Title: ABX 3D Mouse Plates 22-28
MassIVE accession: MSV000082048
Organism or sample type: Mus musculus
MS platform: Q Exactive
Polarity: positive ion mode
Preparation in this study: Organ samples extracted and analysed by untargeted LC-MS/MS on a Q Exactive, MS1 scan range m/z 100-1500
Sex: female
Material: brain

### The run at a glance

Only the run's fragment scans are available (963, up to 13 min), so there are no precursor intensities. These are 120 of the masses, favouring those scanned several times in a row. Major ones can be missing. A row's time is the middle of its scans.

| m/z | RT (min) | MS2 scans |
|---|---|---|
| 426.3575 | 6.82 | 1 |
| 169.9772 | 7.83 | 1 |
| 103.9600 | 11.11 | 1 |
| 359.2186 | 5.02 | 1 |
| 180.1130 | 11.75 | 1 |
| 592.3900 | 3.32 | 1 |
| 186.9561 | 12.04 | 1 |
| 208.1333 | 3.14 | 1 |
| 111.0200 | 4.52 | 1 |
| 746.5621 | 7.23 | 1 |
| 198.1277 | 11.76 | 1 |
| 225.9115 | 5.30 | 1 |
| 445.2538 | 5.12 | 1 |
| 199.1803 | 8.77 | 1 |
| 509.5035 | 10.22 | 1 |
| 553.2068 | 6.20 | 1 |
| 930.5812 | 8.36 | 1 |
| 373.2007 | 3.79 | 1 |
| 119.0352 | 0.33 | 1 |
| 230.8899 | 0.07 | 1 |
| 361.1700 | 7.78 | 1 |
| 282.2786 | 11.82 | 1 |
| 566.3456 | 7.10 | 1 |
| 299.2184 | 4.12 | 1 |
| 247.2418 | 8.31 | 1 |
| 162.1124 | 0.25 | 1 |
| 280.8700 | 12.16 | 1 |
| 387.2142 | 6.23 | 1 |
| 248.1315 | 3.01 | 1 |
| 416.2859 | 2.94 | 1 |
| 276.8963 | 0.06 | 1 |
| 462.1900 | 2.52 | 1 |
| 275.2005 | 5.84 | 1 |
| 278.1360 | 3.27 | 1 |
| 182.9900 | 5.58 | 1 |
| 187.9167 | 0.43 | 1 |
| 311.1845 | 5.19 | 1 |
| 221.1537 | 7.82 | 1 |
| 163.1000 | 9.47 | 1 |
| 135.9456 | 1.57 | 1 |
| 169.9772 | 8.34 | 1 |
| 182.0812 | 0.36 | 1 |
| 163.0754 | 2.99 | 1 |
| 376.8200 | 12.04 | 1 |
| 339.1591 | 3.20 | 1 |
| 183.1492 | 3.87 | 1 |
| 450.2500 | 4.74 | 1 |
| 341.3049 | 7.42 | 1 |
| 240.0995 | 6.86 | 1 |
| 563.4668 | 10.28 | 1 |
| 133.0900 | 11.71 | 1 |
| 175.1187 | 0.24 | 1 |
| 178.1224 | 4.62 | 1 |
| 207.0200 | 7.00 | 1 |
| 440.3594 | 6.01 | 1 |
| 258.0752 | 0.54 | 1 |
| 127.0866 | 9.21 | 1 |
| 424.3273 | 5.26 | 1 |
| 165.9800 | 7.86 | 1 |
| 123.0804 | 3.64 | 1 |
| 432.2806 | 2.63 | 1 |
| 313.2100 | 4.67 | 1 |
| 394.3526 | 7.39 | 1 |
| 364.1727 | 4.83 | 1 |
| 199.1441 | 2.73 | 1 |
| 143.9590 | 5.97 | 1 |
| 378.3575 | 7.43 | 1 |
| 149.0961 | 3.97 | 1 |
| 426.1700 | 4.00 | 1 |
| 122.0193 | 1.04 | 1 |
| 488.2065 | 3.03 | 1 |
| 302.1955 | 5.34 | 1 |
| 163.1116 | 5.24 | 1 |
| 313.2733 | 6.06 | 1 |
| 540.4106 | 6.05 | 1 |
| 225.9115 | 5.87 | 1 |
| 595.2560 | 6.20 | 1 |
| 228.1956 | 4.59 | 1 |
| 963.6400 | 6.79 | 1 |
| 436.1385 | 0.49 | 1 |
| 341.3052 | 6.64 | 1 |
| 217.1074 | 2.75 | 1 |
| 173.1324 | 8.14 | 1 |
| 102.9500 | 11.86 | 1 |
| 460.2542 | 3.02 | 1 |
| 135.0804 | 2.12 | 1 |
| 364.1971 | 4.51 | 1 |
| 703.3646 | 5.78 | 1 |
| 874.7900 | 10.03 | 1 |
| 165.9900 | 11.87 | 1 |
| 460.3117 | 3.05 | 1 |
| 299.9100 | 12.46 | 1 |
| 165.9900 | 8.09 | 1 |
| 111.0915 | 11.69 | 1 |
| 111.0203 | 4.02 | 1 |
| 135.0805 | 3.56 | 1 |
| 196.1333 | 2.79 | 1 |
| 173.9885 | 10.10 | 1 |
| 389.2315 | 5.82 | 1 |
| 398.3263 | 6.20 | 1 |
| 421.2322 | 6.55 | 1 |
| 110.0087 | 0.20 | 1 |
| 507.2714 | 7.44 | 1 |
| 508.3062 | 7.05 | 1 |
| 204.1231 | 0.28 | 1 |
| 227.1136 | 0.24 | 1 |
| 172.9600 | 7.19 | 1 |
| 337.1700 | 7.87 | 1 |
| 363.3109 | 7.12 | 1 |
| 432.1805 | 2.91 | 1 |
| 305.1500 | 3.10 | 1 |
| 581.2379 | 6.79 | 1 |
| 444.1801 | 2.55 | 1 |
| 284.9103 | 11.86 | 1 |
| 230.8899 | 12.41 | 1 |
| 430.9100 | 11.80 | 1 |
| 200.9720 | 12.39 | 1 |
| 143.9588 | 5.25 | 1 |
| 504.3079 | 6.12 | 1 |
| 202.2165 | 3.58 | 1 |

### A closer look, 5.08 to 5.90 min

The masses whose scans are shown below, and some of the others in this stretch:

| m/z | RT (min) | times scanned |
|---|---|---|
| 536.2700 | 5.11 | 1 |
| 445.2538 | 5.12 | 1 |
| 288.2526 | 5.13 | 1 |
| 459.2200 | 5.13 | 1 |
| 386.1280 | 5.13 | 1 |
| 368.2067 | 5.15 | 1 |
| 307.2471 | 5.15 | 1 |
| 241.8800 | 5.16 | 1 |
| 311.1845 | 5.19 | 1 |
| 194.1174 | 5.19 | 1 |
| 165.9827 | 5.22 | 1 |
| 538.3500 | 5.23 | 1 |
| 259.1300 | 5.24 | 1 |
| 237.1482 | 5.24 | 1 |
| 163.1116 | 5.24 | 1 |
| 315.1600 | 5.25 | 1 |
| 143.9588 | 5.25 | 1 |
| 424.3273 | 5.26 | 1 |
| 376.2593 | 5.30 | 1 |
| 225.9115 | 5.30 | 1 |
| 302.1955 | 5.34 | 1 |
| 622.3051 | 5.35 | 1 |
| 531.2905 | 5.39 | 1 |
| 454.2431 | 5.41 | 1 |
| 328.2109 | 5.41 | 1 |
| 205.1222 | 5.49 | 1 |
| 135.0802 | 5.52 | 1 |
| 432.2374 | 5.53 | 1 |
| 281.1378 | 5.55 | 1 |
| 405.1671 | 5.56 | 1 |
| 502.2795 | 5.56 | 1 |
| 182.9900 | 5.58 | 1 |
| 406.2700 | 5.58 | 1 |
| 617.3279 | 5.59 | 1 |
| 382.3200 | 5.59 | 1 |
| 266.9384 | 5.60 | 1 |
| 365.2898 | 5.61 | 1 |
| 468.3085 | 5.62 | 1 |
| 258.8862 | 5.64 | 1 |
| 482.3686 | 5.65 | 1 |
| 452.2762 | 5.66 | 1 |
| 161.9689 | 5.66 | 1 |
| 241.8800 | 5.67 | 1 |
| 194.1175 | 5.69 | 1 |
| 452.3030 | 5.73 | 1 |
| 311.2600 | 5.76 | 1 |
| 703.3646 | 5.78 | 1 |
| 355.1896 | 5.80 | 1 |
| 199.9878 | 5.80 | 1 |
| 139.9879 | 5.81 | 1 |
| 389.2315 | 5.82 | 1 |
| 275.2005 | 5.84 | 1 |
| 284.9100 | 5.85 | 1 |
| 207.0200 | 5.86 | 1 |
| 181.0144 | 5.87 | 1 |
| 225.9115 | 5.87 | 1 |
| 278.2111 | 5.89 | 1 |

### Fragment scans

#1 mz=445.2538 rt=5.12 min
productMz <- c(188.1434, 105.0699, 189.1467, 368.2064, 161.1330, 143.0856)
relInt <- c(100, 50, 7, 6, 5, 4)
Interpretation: Low-mass fragments fit 105.0699 C8H9+. Candidate ion formulas, none certain: C21H37N2O8+, score 0.36.

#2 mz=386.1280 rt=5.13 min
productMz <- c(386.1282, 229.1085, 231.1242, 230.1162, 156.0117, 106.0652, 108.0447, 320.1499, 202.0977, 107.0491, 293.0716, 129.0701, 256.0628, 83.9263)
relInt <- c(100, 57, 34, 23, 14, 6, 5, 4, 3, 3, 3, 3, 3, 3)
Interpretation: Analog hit: Sulfapyrazole | Cc1cc(NS(=O)(=O)c2ccc(N)cc2)n(-c2ccccc2)n1 | [M+H]+ | delta +57.0215 | +C2H3NO. Ion C18H20N5O3S+, neutral C18H19N5O3S. Treat the relationship as a lead only.
Fragment ions:
  m/z 386.1282 C18H20N5O3S+ (precursor)
  m/z 293.0716 C12H13N4O3S+ (C6H7N lost)
  m/z 231.1242 C12H15N4O+
  m/z 230.1162 C12H14N4O+•
  m/z 229.1085 C12H13N4O+
  m/z 202.0977 C11H12N3O+
  m/z 156.0117 C6H6NO2S+
  m/z 108.0447 C6H6NO+
  m/z 106.0652 C7H8N+

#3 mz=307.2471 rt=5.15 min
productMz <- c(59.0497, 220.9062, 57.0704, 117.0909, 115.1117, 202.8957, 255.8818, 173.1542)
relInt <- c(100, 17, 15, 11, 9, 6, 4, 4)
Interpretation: Likely formula C16H34O5 ([M+H]+, ion C16H35O5+). Confidence 0.97. Class: Organooxygen compounds.
Fragment ions:
  m/z 173.1542 C10H21O2+
  m/z 117.0909 C6H13O2+
  m/z 115.1117 C7H15O+
  m/z 59.0497 C3H7O+
  m/z 57.0704 C4H9+

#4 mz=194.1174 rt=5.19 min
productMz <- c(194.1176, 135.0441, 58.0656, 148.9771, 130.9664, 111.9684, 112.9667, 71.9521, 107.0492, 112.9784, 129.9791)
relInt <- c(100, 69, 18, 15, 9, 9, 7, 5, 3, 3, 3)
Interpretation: The ion is C11H16NO2+. Confidence 1.00.
Structure candidates for C11H16NO2 [M]+, most likely first:
  (4-carboxyphenyl)methyl-trimethylazanium, C[N+](C)(C)Cc1ccc(C(=O)O)cc1, p=38%
  something else, p=62%
Fragment ions:
  m/z 194.1176 C11H16NO2+ (precursor)
  m/z 135.0441 C8H7O2+ (C3H9N lost)
  m/z 107.0492 C7H7O+ (C4H9NO lost)
  m/z 58.0656 C3H8N+

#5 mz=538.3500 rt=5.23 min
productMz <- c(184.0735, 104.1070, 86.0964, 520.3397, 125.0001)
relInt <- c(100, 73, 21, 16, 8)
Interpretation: Lipid LPC 18:1;O (C26H52NO8P, [M+H]+); chains and positions are not fixed. Confidence 0.91.
Fragment ions:
  m/z 520.3397 C26H51NO7P+ (H2O lost)
  m/z 184.0735 C5H15NO4P+
  m/z 125.0001 C2H6O4P+
  m/z 104.1070 C5H14NO+
  m/z 86.0964 C5H12N+

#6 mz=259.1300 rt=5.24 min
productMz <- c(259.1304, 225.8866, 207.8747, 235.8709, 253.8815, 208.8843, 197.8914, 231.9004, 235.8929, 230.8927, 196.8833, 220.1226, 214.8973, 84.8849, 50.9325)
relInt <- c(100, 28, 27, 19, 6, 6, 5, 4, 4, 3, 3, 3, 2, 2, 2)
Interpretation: The ion is C14H20NaO3+. This ion alone may not settle the call.

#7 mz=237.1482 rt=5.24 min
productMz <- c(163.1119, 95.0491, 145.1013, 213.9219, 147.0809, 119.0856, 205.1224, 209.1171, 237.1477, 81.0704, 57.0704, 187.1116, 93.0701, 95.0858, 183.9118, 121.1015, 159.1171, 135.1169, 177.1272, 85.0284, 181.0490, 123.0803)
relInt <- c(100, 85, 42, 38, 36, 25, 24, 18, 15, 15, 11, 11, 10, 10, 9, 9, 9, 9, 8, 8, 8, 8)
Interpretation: The ion is C14H21O3+. Confidence 1.00.
Fragment ions:
  m/z 237.1477 C14H21O3+ (precursor)
  m/z 209.1171 C12H17O3+ (C2H4 lost)
  m/z 205.1224 C13H17O2+ (CH4O lost)
  m/z 187.1116 C13H15O+
  m/z 177.1272 C12H17O+ (C2H4O2 lost)
  m/z 163.1119 C11H15O+ (C3H6O2 lost)
  m/z 159.1171 C12H15+ (C2H6O3 lost)
  m/z 147.0809 C10H11O+ (C4H10O2 lost)
  m/z 145.1013 C11H13+ (C3H8O3 lost)
  m/z 135.1169 C10H15+
  m/z 123.0803 C8H11O+
  m/z 121.1015 C9H13+
  m/z 119.0856 C9H11+
  m/z 95.0858 C7H11+
  m/z 95.0491 C6H7O+
  m/z 93.0701 C7H9+
  m/z 85.0284 C4H5O2+
  m/z 81.0704 C6H9+
  m/z 57.0704 C4H9+

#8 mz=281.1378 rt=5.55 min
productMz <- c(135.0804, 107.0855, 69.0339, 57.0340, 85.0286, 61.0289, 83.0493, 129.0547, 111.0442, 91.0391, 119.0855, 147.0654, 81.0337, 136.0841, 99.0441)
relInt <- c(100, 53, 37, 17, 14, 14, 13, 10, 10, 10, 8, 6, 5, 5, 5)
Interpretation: The ion is C15H21O5+. Confidence 1.00.
Structure candidates for C15H22O6 [M+H-H2O]+, most likely first:
  Cc1ccc(C2OC(CO)C(O)C(C(O)CO)O2)cc1C, p=27%
  Cc1ccc(C2OCC(O)C(C(O)C(O)CO)O2)cc1C, p=9%
  Cc1ccc(C2OCC(O)C(C(O)C(O)CO)O2)c(C)c1, p=7%
  something else, p=57%
Fragment ions:
  m/z 147.0654 C6H11O4+
  m/z 135.0804 C9H11O+
  m/z 129.0547 C6H9O3+
  m/z 119.0855 C9H11+
  m/z 111.0442 C6H7O2+
  m/z 107.0855 C8H11+
  m/z 99.0441 C5H7O2+
  m/z 91.0391 C3H7O3+
  m/z 85.0286 C4H5O2+
  m/z 83.0493 C5H7O+
  m/z 81.0337 C5H5O+
  m/z 69.0339 C4H5O+
  m/z 61.0289 C2H5O2+
  m/z 57.0340 C3H5O+

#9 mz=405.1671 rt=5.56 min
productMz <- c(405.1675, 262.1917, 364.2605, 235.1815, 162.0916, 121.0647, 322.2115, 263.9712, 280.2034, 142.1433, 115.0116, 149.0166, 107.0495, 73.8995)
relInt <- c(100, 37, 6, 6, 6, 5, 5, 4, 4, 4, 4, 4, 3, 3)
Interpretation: Low-mass fragments fit 121.0647 C8H9O+, 107.0495 C7H7O+.

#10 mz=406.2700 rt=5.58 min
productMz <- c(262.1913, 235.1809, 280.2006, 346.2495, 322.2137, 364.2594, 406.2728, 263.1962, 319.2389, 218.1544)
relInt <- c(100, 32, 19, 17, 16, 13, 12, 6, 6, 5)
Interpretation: The ion is C22H36N3O4+. Confidence 0.99.
Fragment ions:
  m/z 406.2728 C22H36N3O4+ (precursor)
  m/z 364.2594 C20H34N3O3+ (C2H2O lost)
  m/z 346.2495 C20H32N3O2+ (C2H4O2 lost)
  m/z 322.2137 C17H28N3O3+ (C5H8O lost)
  m/z 319.2389 C19H31N2O2+ (C3H5NO2 lost)
  m/z 262.1913 C15H24N3O+
  m/z 235.1809 C14H23N2O+
  m/z 218.1544 C14H20NO+

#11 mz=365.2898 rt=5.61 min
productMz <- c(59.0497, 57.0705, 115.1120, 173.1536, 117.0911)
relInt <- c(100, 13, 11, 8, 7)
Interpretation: Likely formula C19H40O6 ([M+H]+, ion C19H41O6+). Confidence 0.98.
Structure candidates for C19H40O6 [M+H]+, most likely first:
  5,8,11,14-tetramethyl-4,7,10,13,16-pentaoxaicosan-2-ol, CCCCOCC(C)OCC(C)OCC(C)OCC(C)OCC(C)O, p=8%
  CCCCOC(C)COC(C)COC(C)COC(C)COC(C)CO, p=6%
  something else, p=86%
Fragment ions:
  m/z 173.1536 C10H21O2+
  m/z 117.0911 C6H13O2+
  m/z 115.1120 C7H15O+
  m/z 59.0497 C3H7O+
  m/z 57.0705 C4H9+

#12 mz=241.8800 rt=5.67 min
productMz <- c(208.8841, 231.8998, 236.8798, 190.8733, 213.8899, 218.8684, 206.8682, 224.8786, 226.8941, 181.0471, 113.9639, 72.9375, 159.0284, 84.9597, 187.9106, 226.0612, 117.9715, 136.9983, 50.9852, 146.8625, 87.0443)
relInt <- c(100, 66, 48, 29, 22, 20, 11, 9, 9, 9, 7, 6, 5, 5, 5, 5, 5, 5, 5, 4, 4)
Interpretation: Likely inorganic or metal-containing ion. Confidence 0.80.

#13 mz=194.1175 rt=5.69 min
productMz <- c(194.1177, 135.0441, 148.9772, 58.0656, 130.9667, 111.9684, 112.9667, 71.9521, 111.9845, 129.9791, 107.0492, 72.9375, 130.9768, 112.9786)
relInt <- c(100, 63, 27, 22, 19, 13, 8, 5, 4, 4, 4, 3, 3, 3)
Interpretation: [M]+ of C11H16NO2; best candidate, uncertain: (4-carboxyphenyl)methyl-trimethylazanium, C[N+](C)(C)Cc1ccc(C(=O)O)cc1. Confidence 0.53.
Structure candidates for C11H16NO2 [M]+, most likely first:
  (4-carboxyphenyl)methyl-trimethylazanium, C[N+](C)(C)Cc1ccc(C(=O)O)cc1, p=53%
  something else, p=47%
Fragment ions:
  m/z 194.1177 C11H16NO2+ (precursor)
  m/z 135.0441 C8H7O2+ (C3H9N lost)
  m/z 107.0492 C7H7O+ (C4H9NO lost)
  m/z 58.0656 C3H8N+

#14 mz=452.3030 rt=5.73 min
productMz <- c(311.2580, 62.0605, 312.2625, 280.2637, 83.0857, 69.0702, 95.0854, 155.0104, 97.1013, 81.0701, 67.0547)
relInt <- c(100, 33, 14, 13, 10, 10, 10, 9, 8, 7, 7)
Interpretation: Low-mass fragments fit 97.1013 C7H13+, 95.0854 C7H11+, 83.0857 C6H11+, 81.0701 C6H9+, 69.0702 C5H9+, 67.0547 C5H7+, 62.0605 C2H8NO+. Candidate ion formulas, none certain: C22H46NO6S+, score 0.15.

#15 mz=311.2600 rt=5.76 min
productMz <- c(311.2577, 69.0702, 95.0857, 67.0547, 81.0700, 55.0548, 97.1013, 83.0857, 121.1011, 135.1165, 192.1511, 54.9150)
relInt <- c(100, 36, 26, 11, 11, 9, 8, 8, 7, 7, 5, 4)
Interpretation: A weak lead: MG 16:1, C19H36O4, [M+H-H2O]+. Confidence 0.57.
Fragment ions:
  m/z 311.2577 C19H35O3+ (precursor)
  m/z 192.1511 C13H20O+•
  m/z 135.1165 C10H15+
  m/z 121.1011 C9H13+
  m/z 97.1013 C7H13+
  m/z 95.0857 C7H11+
  m/z 83.0857 C6H11+
  m/z 81.0700 C6H9+
  m/z 69.0702 C5H9+
  m/z 67.0547 C5H7+
  m/z 55.0548 C4H7+

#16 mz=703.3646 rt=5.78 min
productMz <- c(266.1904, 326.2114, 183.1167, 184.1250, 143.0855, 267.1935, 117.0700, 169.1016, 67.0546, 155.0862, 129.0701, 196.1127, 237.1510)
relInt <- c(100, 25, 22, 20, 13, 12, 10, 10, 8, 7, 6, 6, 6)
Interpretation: Low-mass fragments fit 169.1016 C13H13+, 155.0862 C12H11+, 143.0855 C11H11+, 129.0701 C10H9+, 117.0700 C9H9+, 67.0546 C5H7+.

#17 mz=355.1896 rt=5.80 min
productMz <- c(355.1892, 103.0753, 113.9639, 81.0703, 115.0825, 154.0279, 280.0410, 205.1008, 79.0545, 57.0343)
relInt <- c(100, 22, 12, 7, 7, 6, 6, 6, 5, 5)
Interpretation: Best ion formula, uncertain: C20H28NaO4+. A better scan would help confirm this. Confidence 0.75.
Fragment ions:
  m/z 355.1892 C20H28NaO4+ (precursor)
  m/z 103.0753 C5H11O2+
  m/z 81.0703 C6H9+
  m/z 79.0545 C6H7+
  m/z 57.0343 C3H5O+

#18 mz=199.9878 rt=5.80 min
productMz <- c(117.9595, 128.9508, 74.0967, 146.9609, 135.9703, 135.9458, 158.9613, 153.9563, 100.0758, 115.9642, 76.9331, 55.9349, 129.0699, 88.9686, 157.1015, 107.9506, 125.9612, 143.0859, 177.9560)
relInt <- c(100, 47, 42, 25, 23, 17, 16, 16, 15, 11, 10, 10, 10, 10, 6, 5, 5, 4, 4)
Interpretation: Likely inorganic or metal-containing ion. Confidence 0.80.

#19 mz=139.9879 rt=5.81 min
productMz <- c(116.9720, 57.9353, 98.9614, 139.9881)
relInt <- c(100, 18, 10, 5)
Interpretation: Likely inorganic or metal-containing ion. A better scan would help confirm this. Confidence 0.78.

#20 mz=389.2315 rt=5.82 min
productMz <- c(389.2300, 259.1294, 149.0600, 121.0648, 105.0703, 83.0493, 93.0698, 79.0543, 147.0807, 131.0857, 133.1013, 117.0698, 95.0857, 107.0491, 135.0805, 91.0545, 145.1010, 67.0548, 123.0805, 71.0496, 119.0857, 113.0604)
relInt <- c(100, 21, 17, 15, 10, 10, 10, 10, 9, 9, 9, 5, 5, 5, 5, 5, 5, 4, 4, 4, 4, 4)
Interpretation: Low-mass fragments fit 145.1010 C11H13+, 135.0805 C9H11O+, 133.1013 C10H13+, 131.0857 C10H11+, 123.0805 C8H11O+, 121.0648 C8H9O+, 119.0857 C9H11+, 117.0698 C9H9+, 113.0604 C6H9O2+, 107.0491 C7H7O+, 105.0703 C8H9+, 95.0857 C7H11+, 93.0698 C7H9+, 91.0545 C7H7+, 83.0493 C5H7O+, 79.0543 C6H7+, 71.0496 C4H7O+, 67.0548 C5H7+.

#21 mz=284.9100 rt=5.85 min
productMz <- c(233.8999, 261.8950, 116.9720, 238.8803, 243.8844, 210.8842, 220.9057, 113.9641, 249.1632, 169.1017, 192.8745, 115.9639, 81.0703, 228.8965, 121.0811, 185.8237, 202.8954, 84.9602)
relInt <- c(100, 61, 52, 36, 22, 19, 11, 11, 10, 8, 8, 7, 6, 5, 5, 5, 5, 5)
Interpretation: Likely inorganic or metal-containing ion. Confidence 0.80.

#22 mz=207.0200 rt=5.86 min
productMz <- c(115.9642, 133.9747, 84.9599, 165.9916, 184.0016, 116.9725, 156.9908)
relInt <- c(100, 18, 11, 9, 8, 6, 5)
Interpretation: Likely inorganic or metal-containing ion. Confidence 0.80.

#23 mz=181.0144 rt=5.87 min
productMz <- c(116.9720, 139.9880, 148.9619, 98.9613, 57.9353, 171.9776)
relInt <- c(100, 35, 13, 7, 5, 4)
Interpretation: Likely inorganic or metal-containing ion. Confidence 0.80.

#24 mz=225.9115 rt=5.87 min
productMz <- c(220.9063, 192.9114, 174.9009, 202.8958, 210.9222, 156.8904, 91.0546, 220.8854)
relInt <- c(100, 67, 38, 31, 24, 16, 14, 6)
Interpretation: Likely inorganic or metal-containing ion. Confidence 0.80.

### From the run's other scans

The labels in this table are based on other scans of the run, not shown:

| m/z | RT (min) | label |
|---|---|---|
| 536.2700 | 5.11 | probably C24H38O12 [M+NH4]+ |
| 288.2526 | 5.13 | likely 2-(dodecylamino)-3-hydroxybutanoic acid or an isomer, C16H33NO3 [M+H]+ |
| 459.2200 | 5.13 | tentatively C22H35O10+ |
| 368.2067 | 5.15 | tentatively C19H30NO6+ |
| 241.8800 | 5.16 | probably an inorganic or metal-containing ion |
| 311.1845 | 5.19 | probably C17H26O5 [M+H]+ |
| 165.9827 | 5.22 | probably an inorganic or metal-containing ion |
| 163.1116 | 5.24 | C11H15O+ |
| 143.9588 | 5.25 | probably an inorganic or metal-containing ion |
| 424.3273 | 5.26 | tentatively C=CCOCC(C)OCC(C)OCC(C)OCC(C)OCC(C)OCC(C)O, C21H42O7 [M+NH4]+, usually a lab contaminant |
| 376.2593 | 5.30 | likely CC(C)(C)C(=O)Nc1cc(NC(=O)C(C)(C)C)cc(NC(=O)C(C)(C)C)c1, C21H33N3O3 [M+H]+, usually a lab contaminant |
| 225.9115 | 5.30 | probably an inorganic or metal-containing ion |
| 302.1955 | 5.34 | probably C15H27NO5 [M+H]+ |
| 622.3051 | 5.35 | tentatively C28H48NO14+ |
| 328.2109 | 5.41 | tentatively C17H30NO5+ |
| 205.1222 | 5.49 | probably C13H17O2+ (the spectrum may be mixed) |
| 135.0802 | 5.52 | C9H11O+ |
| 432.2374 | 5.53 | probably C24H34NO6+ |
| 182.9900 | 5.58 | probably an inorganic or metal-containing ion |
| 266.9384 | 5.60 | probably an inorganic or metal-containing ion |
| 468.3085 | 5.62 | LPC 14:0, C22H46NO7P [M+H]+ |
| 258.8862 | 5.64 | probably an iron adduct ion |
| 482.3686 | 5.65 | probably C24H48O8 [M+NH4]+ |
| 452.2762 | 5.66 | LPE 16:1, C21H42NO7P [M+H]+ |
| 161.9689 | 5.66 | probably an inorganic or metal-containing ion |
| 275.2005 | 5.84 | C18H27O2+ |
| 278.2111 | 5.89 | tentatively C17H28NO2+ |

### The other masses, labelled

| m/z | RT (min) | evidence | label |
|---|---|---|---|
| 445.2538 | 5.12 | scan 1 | unknown |
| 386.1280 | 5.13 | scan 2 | probably C18H19N5O3S [M+H]+ |
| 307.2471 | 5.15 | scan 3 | probably C16H34O5 [M+H]+ |
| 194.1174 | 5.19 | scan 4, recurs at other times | C11H16NO2+ (perhaps background, or a peak's tail) |
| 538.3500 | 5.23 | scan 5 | LPC 18:1;O, C26H52NO8P [M+H]+ |
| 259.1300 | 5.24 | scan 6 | probably C14H20NaO3+ |
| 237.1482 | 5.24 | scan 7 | C14H21O3+ |
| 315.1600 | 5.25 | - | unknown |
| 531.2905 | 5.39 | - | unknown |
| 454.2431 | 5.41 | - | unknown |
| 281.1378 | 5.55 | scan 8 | C15H21O5+ |
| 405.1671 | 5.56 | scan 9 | unknown |
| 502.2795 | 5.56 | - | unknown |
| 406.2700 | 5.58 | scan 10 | C22H36N3O4+ |
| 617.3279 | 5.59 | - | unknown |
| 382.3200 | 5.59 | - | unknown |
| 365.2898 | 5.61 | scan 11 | probably C19H40O6 [M+H]+ |
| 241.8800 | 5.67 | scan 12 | probably an inorganic or metal-containing ion |
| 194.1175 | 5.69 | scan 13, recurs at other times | tentatively (4-carboxyphenyl)methyl-trimethylazanium, C11H16NO2 [M]+, usually a lab contaminant (perhaps background, or a peak's tail) |
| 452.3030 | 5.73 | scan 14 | unknown |
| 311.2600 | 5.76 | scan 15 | tentatively MG 16:1, C19H36O4 [M+H-H2O]+ |
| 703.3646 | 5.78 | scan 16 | unknown |
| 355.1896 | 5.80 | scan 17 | tentatively C20H28NaO4+ |
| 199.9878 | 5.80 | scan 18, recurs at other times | probably an inorganic or metal-containing ion (perhaps background, or a peak's tail) |
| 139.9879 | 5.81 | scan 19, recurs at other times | probably an inorganic or metal-containing ion (perhaps background, or a peak's tail) |
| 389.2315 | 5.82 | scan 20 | unknown |
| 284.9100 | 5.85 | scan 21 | probably an inorganic or metal-containing ion |
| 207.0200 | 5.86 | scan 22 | probably an inorganic or metal-containing ion |
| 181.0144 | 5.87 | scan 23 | probably an inorganic or metal-containing ion |
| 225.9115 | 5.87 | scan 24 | probably an inorganic or metal-containing ion |